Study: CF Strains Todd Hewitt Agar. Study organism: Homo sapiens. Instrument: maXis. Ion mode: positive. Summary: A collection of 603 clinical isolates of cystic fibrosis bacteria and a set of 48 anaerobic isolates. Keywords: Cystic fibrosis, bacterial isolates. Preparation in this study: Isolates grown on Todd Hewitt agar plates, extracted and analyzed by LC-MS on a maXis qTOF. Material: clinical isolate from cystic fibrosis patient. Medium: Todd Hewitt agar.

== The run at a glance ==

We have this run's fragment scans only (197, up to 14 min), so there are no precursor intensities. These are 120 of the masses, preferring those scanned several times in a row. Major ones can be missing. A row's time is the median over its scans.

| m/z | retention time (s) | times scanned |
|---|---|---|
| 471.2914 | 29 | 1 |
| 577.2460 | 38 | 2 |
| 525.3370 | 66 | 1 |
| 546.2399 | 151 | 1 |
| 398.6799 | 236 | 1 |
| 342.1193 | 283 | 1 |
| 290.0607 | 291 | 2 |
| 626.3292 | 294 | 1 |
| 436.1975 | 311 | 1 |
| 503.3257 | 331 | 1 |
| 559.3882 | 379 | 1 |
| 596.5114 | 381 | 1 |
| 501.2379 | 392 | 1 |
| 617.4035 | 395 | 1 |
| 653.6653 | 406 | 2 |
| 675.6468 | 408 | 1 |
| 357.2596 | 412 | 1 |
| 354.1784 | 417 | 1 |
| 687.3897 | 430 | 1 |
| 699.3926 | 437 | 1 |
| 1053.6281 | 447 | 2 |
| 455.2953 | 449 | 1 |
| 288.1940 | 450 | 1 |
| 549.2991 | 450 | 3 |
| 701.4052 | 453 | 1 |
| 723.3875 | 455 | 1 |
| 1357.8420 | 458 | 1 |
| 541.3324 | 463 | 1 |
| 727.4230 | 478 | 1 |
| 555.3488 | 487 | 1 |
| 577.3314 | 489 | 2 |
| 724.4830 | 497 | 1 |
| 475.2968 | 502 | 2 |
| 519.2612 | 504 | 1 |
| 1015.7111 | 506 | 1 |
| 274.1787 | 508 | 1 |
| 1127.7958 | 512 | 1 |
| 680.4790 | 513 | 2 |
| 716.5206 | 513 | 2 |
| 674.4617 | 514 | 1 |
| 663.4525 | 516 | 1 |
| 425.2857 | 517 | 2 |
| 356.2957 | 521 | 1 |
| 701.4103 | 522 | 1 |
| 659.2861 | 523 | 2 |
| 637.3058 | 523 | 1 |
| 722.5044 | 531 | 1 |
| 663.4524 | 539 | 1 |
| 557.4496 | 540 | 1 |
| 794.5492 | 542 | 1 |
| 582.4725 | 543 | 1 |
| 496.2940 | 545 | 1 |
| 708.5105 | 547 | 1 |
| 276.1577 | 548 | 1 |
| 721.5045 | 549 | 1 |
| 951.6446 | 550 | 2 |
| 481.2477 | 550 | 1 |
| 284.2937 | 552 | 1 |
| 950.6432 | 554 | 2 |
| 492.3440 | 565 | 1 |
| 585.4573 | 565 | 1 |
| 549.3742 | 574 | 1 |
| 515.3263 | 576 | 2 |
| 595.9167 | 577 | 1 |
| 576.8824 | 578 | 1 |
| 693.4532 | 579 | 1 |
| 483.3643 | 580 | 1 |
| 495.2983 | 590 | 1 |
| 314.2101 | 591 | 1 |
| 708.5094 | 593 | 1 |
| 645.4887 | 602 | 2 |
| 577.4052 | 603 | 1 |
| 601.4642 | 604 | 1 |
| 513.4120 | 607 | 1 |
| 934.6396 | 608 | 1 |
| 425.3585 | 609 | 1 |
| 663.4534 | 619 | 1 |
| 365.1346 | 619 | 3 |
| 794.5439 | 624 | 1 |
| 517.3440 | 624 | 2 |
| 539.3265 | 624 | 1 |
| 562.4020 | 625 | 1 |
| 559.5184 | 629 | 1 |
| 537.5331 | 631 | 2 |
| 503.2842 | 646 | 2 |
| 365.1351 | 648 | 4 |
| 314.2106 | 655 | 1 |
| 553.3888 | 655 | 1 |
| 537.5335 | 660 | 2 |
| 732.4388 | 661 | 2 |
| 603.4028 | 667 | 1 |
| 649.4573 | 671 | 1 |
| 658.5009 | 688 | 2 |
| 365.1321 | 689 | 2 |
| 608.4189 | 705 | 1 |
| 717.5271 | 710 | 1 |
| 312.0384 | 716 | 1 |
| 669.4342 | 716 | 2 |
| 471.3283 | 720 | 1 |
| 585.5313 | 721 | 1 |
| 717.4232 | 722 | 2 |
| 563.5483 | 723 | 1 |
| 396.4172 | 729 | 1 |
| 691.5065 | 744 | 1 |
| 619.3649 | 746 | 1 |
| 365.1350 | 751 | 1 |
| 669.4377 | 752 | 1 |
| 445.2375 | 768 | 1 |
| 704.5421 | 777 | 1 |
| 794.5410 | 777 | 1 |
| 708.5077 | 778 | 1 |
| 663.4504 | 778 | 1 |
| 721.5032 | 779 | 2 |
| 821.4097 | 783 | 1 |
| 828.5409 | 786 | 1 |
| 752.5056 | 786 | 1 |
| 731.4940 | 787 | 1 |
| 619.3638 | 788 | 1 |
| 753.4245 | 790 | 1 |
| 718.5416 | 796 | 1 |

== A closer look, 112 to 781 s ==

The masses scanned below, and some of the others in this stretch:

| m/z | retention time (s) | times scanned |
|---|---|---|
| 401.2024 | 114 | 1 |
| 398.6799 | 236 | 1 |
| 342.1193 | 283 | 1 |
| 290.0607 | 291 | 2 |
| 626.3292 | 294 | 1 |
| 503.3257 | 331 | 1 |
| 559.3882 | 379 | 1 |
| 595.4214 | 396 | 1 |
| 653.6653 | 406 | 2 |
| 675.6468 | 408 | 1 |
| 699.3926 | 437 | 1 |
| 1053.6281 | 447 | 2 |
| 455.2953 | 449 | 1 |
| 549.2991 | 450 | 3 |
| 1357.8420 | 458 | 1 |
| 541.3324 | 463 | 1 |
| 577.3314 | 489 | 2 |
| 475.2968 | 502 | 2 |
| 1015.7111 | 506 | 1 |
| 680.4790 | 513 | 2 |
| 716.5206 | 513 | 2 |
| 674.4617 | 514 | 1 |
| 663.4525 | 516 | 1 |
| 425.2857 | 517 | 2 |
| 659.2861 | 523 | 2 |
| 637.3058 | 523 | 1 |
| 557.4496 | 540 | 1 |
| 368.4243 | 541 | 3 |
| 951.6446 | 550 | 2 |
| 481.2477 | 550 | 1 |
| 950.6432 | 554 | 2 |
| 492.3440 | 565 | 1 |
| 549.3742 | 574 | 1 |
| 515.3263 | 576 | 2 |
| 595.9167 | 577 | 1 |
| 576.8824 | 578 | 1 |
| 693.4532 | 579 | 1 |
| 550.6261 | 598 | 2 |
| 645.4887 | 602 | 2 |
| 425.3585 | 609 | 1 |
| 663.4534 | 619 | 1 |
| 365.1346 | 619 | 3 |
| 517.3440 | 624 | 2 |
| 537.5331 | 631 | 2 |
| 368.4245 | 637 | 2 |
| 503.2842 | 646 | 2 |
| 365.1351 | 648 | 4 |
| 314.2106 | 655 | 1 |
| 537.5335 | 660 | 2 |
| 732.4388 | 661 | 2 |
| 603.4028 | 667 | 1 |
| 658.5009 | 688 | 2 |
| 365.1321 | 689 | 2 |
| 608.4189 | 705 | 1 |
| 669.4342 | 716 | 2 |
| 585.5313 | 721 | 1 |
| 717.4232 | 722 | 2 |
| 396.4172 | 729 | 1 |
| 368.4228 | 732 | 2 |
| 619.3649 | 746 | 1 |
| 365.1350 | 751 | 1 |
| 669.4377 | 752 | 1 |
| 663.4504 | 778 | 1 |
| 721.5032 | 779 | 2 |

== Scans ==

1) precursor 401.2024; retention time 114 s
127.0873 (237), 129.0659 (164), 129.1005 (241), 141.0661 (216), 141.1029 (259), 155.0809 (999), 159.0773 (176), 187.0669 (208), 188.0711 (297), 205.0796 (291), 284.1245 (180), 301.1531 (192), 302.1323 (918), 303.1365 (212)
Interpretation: Fragments with one fitting formula: 141.1029 C7H13N2O+, 127.0873 C6H11N2O+.

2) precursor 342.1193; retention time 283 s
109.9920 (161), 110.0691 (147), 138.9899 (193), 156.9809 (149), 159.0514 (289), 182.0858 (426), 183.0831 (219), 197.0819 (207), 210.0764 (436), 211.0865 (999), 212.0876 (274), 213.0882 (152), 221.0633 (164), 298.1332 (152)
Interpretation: Mass differences fit C5H8O4 to 210.0764.

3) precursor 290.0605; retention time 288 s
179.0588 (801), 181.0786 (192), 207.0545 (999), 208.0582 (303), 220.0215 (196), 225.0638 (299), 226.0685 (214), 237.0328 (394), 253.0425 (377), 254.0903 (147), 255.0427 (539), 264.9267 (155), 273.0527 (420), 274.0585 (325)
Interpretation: Not annotated.

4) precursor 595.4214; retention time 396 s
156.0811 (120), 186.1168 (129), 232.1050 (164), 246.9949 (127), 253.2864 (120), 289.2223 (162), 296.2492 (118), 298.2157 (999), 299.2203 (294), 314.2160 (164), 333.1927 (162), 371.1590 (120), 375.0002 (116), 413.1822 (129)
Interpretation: Ion formula probably C40H55N2O2+. This scan alone may not settle the call.

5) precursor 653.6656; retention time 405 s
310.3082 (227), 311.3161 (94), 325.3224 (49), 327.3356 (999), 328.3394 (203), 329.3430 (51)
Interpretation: Ion formula probably C40H85N4O2+. This ion alone may not settle the call. Estimated probability 0.82.
Assigned peaks: 310.3082 C20H40NO+ | 311.3161 C18H39N4+ | 325.3224 C20H41N2O+ | 327.3356 C20H43N2O+

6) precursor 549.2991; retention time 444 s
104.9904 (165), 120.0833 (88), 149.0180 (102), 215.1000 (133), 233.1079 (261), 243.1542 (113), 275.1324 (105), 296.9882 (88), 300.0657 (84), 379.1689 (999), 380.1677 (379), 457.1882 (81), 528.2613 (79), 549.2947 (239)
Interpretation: No confident match or formula.

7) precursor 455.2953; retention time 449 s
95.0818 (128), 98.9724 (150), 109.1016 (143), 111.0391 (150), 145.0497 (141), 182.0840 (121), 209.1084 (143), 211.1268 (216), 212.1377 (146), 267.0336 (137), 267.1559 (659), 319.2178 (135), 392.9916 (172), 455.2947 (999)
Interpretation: Ion formula probably C23H44NaO7+. This scan alone may not settle the call.

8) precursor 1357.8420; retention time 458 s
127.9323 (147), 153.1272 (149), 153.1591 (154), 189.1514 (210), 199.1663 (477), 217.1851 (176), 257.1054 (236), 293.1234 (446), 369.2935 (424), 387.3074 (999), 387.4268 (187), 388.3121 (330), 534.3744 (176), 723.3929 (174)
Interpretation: Ion formula probably C68H125O26+. This scan alone may not settle the call. Some main peaks are unassigned, so the spectrum may be mixed.

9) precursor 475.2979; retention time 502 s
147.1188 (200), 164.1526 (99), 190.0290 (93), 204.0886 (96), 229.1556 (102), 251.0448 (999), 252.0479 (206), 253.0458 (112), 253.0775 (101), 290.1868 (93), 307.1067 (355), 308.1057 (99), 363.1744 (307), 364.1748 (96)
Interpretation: Ion formula probably C28H44O4P+. Estimated probability 0.80. Class: Organic phosphoric acids and derivatives.
Ranked candidates for C28H43O4P [M+H]+: 0.29 CC(C)(C)CC(C)(C)c1ccc(OP(=O)(O)Oc2ccc(C(C)(C)CC(C)(C)C)cc2)cc1 | 0.15 bis(4-tert-butylphenyl) 2-ethylhexyl phosphate, CCCCC(CC)COP(=O)(Oc1ccc(C(C)(C)C)cc1)Oc1ccc(C(C)(C)C)cc1 | 0.07 bis(2,4-ditert-butylphenyl) hydrogen phosphate, CC(C)(C)c1ccc(OP(=O)(O)Oc2ccc(C(C)(C)C)cc2C(C)(C)C)c(C(C)(C)C)c1 | 0.07 bis(4-octylphenyl) hydrogen phosphate, CCCCCCCCc1ccc(OP(=O)(O)Oc2ccc(CCCCCCCC)cc2)cc1 | 0.03 2-hexyldecyl diphenyl phosphate, CCCCCCCCC(CCCCCC)COP(=O)(Oc1ccccc1)Oc1ccccc1 | 0.39 none of these
Assigned peaks: 251.0448 C12H12O4P+ | 307.1067 C16H20O4P+

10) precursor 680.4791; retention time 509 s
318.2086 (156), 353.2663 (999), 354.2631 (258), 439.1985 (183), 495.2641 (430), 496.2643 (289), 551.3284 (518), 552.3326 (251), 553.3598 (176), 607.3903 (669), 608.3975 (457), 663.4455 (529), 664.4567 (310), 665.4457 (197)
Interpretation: Ion formula probably C42H67NO4P+.

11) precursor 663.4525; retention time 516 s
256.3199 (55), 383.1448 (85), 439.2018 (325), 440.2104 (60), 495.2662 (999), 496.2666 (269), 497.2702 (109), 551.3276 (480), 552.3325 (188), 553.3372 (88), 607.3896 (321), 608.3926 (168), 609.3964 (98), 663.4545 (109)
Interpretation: Tentative: Tris(2,4-di-tert-butylphenyl)phosphate (C42H63O4P, [M+H]+), C(C)(C)(C)c1ccc(OP(=O)(Oc2ccc(C(C)(C)C)cc2C(C)(C)C)Oc2ccc(C(C)(C)C)cc2C(C)(C)C)c(C(C)(C)C)c1, or a close isomer. Class: Organic acids and derivatives > Organic phosphoric acids and derivatives.
Assigned peaks: 439.2018 C26H32O4P+ | 495.2662 C30H40O4P+ | 551.3276 C34H48O4P+ | 607.3896 C38H56O4P+ | 663.4545 precursor

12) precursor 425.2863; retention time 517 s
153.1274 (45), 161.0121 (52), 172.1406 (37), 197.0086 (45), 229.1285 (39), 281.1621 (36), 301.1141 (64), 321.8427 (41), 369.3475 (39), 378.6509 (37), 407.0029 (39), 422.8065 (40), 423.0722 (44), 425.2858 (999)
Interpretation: Ion formula probably C22H42NaO6+. This scan alone may not settle the call.

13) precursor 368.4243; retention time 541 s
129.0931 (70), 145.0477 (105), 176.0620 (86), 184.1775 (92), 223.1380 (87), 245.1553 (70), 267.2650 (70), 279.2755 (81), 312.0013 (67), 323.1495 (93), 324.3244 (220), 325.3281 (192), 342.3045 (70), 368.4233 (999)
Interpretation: Ion formula probably C25H54N+. This scan alone may not settle the call.

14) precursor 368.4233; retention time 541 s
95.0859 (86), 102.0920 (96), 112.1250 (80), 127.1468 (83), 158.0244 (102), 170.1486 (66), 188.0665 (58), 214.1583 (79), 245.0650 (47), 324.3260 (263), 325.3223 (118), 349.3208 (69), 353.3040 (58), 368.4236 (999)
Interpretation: Ion formula probably C25H54N+. This scan alone may not settle the call.

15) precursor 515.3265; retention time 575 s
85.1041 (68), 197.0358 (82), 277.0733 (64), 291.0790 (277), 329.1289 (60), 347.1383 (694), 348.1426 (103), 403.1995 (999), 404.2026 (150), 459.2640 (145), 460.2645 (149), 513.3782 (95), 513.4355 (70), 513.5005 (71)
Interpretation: Ion C31H48O4P+, likely [M+H]+ of C31H47O4P; structure open. Estimated probability 0.84.
Ranked candidates for C31H47O4P [M+H]+: 0.06 CC(=O)CP(=O)(Oc1ccc(C(C)(C)C)cc1C(C)(C)C)Oc1ccc(C(C)(C)C)cc1C(C)(C)C (in silico) | 0.06 CC(C)(C)c1cc2c(c(C(C)(C)C)c1)OP(=O)(O)Oc1c(cc(C(C)(C)C)cc1C(C)(C)C)CCC2 | 0.88 none of these
Assigned peaks: 197.0358 C9H10O3P+ | 291.0790 C15H16O4P+ | 329.1289 C19H22O3P+ | 347.1383 C19H24O4P+ | 403.1995 C23H32O4P+ | 459.2640 C27H40O4P+

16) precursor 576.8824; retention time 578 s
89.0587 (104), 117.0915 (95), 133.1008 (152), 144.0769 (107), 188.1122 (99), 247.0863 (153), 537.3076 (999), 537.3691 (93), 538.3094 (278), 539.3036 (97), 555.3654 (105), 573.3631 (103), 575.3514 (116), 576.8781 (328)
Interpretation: Fragments with one fitting formula: 133.1008 C10H13+, 117.0915 C6H13O2+, 89.0587 C4H9O2+.

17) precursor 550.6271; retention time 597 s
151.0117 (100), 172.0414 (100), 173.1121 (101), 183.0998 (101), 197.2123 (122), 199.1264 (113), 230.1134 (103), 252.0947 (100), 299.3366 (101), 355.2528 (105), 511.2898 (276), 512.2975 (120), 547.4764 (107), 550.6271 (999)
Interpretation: Ion formula probably C38H80N+. Some main peaks are unassigned, so the spectrum may be mixed.

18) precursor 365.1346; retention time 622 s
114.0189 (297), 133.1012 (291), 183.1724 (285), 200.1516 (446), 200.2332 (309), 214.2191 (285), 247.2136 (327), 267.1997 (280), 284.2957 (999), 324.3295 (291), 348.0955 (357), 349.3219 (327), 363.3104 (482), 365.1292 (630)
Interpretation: Fragments with one fitting formula: 133.1012 C10H13+, 114.0189 C4H4NO3+.

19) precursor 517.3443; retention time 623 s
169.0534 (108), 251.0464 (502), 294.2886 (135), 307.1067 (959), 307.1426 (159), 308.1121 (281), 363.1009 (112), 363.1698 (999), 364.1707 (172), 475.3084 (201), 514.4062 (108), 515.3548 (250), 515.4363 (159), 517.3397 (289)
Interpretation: Ion C31H50O4P+, likely [M+H]+ of C31H49O4P; structure open. Estimated probability 0.88. Class: Organic phosphoric acids and derivatives. This scan alone may not settle the call.
Ranked candidates for C31H49O4P [M+H]+: 0.13 CC(C)OP(=O)(Oc1ccc(C(C)(C)C)cc1C(C)(C)C)Oc1ccc(C(C)(C)C)cc1C(C)(C)C (in silico) | 0.06 CCCOP(=O)(Oc1ccc(C(C)(C)C)cc1C(C)(C)C)Oc1ccc(C(C)(C)C)cc1C(C)(C)C (in silico) | 0.81 none of these
Assigned peaks: 307.1067 C16H20O4P+ | 307.1426 C17H24O3P+ | 363.1698 C20H28O4P+ | 517.3397 precursor

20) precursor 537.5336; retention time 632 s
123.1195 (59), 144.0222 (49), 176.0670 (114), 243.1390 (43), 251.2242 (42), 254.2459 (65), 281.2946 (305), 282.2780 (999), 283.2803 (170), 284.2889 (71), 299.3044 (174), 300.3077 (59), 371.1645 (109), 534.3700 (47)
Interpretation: Ion C34H69N2O2+, likely [M+H]+ of C34H68N2O2; structure open. This scan alone may not settle the call. Estimated probability 0.74.
Ranked candidates for C34H68N2O2 [M+H]+: 0.15 N-[2-(hexadecanoylamino)ethyl]hexadecanamide, CCCCCCCCCCCCCCCC(=O)NCCNC(=O)CCCCCCCCCCCCCCC | 0.85 none of these
Assigned peaks: 254.2459 C16H32NO+ | 281.2946 C18H37N2+ | 282.2780 C18H36NO+ | 299.3044 C18H39N2O+

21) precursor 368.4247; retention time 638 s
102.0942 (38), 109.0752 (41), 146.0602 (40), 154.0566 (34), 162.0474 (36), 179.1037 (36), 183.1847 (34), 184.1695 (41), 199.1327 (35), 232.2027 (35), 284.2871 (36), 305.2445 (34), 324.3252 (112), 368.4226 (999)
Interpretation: Ion formula probably C25H54N+.

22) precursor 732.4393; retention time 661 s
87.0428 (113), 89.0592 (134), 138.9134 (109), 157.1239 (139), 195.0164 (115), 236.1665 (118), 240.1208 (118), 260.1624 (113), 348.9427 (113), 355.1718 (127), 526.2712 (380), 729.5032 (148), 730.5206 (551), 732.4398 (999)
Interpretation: Fragments with one fitting formula: 89.0592 C4H9O2+, 87.0428 C4H7O2+. Possible markers: 89.0592 (polyethylene glycol unit).

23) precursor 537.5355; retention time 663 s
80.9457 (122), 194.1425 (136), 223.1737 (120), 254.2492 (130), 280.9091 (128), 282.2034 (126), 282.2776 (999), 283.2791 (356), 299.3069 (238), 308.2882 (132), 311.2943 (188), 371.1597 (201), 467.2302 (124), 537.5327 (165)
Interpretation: Ion C34H69N2O2+, likely [M+H]+ of C34H68N2O2; structure open. Some main peaks are unassigned, so the spectrum may be mixed.

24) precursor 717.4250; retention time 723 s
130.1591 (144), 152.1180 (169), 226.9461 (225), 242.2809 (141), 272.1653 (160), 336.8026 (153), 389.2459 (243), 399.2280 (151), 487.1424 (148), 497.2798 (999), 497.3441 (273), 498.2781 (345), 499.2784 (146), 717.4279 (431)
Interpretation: Fragments with one fitting formula: 130.1591 C8H20N+.

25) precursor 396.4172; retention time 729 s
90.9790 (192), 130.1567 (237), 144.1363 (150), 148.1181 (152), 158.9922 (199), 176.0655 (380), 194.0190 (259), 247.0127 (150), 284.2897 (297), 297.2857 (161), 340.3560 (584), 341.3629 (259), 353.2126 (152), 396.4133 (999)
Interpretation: Mass differences fit C4H8 to 340.3560.

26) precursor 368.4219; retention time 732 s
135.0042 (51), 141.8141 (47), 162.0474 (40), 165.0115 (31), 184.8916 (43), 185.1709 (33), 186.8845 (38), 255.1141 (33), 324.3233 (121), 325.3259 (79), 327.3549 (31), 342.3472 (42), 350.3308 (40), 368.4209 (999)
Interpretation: Ion formula probably C25H54N+. This scan alone may not settle the call.

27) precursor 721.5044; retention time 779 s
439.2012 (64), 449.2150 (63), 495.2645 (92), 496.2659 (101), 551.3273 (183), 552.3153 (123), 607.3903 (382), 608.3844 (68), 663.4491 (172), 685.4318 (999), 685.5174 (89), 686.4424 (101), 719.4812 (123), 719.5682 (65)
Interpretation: Ion formula probably C44H70N2O4P+. This ion alone may not settle the call. Some main peaks are unassigned, so the spectrum may be mixed.

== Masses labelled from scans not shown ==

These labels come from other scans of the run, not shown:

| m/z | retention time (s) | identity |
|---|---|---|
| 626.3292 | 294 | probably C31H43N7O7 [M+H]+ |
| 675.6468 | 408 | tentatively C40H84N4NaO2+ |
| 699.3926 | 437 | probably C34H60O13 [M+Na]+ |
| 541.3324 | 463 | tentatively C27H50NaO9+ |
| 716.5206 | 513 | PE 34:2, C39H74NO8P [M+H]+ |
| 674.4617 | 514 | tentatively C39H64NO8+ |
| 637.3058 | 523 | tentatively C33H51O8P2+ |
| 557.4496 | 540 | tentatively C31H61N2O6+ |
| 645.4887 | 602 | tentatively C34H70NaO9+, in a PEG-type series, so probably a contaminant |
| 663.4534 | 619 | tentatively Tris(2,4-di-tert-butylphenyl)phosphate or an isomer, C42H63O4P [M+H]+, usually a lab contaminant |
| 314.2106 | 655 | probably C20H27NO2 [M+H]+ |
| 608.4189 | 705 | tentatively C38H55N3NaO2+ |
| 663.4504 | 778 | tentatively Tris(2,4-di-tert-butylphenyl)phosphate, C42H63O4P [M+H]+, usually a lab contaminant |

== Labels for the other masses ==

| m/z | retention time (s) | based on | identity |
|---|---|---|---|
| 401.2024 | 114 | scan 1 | unknown |
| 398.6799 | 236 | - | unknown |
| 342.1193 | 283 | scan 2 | unknown |
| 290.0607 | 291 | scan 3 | unknown |
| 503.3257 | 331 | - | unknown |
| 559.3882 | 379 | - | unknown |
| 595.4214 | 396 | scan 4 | tentatively C40H55N2O2+ |
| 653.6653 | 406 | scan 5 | tentatively C40H85N4O2+ |
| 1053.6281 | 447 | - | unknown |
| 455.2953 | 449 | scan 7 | tentatively C23H44NaO7+ |
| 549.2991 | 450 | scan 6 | unknown |
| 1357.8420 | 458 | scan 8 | tentatively C68H125O26+ (the spectrum may be mixed) |
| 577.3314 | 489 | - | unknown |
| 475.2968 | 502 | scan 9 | tentatively C28H44O4P+ |
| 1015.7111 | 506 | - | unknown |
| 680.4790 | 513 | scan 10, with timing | probably [M+NH4]+ of the molecule that gives 663.4525 (tentatively Tris(2,4-di-tert-butylphenyl)phosphate or an isomer), usually a lab contaminant |
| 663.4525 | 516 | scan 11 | tentatively Tris(2,4-di-tert-butylphenyl)phosphate or an isomer, C42H63O4P [M+H]+, usually a lab contaminant |
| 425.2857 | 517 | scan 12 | tentatively C22H42NaO6+ |
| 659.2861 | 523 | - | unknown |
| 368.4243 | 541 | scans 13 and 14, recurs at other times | tentatively C25H54N+ (perhaps background, or a peak's tail) |
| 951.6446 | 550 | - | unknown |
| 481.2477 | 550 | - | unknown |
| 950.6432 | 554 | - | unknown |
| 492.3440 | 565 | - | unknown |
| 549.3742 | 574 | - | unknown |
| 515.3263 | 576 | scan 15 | probably C31H47O4P [M+H]+ |
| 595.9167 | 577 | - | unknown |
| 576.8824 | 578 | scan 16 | unknown |
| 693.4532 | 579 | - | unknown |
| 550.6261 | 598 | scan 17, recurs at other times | tentatively C38H80N+ (the spectrum may be mixed) (perhaps background, or a peak's tail) |
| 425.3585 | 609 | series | probably a PEG-type polymer or detergent, in a series 44.026 Da apart in neutral mass |
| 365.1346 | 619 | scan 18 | unknown |
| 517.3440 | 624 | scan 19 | probably C31H49O4P [M+H]+ |
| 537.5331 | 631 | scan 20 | probably C34H68N2O2 [M+H]+ |
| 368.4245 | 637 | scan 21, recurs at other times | tentatively C25H54N+ (perhaps background, or a peak's tail) |
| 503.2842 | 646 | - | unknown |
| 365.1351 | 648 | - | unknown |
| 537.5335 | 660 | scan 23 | probably C34H68N2O2 [M+H]+ (the spectrum may be mixed) |
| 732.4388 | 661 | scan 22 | unknown |
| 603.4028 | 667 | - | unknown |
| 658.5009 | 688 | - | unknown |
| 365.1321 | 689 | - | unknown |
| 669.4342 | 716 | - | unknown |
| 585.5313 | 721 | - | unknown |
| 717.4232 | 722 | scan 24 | unknown |
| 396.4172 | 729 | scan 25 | unknown |
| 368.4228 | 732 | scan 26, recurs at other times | tentatively C25H54N+ (perhaps background, or a peak's tail) |
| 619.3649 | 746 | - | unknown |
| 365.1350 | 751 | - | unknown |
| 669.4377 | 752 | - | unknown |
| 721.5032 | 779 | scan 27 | tentatively C44H70N2O4P+ (the spectrum may be mixed) |

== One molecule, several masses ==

- At 516 s, 2 masses probably come from one molecule, tentatively Tris(2,4-di-tert-butylphenyl)phosphate or an isomer (C42H63O4P), usually a lab contaminant: 663.4525 [M+H]+ and 680.4790 [M+NH4]+.